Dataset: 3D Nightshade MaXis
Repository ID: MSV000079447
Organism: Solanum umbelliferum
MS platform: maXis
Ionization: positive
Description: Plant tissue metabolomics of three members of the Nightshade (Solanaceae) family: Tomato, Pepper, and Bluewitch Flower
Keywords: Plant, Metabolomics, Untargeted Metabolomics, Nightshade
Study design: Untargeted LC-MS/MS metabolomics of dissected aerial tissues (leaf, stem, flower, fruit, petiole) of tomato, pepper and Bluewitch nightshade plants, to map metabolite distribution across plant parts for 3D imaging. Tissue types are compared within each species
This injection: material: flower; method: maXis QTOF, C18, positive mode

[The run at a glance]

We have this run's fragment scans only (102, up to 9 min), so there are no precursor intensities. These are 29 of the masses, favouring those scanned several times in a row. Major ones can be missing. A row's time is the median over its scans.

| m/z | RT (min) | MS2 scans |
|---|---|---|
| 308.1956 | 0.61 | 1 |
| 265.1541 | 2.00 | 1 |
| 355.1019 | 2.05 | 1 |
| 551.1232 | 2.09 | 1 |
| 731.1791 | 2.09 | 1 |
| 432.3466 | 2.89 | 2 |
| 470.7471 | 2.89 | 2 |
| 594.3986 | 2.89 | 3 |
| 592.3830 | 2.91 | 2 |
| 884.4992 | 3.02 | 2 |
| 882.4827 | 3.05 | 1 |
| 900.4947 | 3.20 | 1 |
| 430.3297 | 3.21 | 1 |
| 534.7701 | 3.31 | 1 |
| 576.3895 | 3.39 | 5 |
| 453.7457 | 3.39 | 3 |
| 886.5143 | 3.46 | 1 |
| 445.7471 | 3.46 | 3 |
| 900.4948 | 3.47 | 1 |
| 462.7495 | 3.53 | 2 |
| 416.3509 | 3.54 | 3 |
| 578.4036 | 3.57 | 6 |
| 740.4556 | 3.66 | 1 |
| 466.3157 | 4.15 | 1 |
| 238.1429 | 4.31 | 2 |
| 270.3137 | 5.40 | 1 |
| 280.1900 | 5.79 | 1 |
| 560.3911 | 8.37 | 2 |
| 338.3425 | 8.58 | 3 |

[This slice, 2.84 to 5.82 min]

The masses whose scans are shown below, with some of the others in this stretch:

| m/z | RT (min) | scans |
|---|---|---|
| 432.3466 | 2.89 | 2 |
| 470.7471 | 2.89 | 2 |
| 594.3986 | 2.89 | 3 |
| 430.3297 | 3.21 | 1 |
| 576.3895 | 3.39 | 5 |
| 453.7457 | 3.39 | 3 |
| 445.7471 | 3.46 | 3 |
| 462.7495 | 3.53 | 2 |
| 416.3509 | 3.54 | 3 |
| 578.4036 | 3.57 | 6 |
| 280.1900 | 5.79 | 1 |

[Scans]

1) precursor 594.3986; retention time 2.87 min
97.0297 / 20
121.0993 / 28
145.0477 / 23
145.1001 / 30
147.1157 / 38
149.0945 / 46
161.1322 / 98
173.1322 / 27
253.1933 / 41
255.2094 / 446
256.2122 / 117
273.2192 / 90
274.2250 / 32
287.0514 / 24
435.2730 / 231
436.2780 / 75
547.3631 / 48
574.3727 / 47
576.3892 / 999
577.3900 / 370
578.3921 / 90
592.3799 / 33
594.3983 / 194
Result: C33H56NO8+; most likely C33H55NO8 as [M+H]+. No structure assigned. Class: Steroids and steroid derivatives.
Annotated peaks:
- 161.1322 = C12H17+
- 253.1933 = C19H25+
- 255.2094 = C19H27+
- 273.2192 = C19H29O+
- 435.2730 = C25H39O6+
- 547.3631 = C32H51O7+ (CH5NO lost)
- 576.3892 = C33H54NO7+ (H2O lost)
- 594.3983 = precursor
Chance of each structure for C33H55NO8 [M+H]+:
- CC1CNC2(OC3CC4C5CCC6CC(OC7OC(CO)C(O)C(O)C7O)CCC6(C)C5CCC4(C)C3C2C)C(O)C1 (in silico) (0.18)
- none of these (0.82)

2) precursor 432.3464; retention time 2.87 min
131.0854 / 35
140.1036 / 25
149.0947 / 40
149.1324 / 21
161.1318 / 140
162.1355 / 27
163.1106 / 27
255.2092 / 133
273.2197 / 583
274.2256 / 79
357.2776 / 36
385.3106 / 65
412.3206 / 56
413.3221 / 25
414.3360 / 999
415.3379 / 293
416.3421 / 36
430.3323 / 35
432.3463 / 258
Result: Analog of 22,26-Imino-5alpha-cholestan-3beta,16beta-diol (CC1CCC(C(C)C2C(O)CC3C4CCC5CC(O)CCC5(C)C4CCC32C)NC1); mass difference +13.9793, +O -H2. 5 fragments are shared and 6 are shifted. So [M+H]+ of C27H45NO3. Suggests CH2 oxidized to a carbonyl. Treat the relationship as a lead only.
Annotated peaks:
- 161.1318 = C12H17+
- 255.2092 = C19H27+
- 273.2197 = C19H29O+
- 414.3360 = C27H44NO2+ (H2O lost)
- 432.3463 = precursor

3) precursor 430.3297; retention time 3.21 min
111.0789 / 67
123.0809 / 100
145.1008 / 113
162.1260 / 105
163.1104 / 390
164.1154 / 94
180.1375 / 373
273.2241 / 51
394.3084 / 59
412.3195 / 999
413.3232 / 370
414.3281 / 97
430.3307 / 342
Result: C27H44NO3+; most likely C27H43NO3 as [M+H]+. No structure assigned. Class: Steroids and steroid derivatives.
Annotated peaks:
- 123.0809 = C8H11O+
- 145.1008 = C11H13+
- 163.1104 = C11H15O+
- 180.1375 = C11H18NO+
- 394.3084 = C27H40NO+ (2 H2O lost)
- 412.3195 = C27H42NO2+ (H2O lost)
- 430.3307 = precursor
Chance of each structure for C27H43NO3 [M+H]+:
- Peiminine, CC1CCC2N(C1)CC1C3CC4C(CC(=O)C5CC(O)CCC54C)C3CCC1C2(C)O (0.44)
- CC1CCC2(NC1)OC1CC3C4CC=C5CC(O)CCC5(C)C4(O)CCC3(C)C1C2C (0.15)
- CC1CCC2N(C1)CC1C3CC4C(CC=C5CC(O)CCC54C)C3CC(O)C1C2(C)O (0.07)
- CC1CCC2(NC1)OC1CC3C4CCC5CC(O)CCC5(C)C4CC(=O)C3(C)C1C2C (0.05)
- CC1CCC2N(C1)CC1C3CC4CC5(C)CCC(O)CC5C(=O)C4C3CCC1C2(C)O (0.04)
- none of these (0.25)

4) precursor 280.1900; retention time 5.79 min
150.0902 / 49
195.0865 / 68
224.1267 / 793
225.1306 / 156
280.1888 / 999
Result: C16H26NO3+; most likely C16H25NO3 as [M+H]+. No structure assigned.
Annotated peaks:
- 150.0902 = C9H12NO+
- 224.1267 = C12H18NO3+ (C4H8 lost)
- 280.1888 = precursor

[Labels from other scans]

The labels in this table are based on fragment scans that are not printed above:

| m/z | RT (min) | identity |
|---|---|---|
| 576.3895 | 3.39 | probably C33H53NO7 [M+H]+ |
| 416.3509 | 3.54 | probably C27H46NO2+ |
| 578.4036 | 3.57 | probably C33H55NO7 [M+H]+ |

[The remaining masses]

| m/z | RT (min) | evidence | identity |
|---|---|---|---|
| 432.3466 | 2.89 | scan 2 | probably C27H45NO3 [M+H]+ |
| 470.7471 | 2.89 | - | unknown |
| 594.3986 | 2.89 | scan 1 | probably C33H55NO8 [M+H]+ |
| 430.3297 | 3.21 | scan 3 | probably C27H43NO3 [M+H]+ |
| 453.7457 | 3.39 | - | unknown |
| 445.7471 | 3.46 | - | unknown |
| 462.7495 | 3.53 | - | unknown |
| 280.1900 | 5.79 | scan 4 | probably C16H25NO3 [M+H]+ |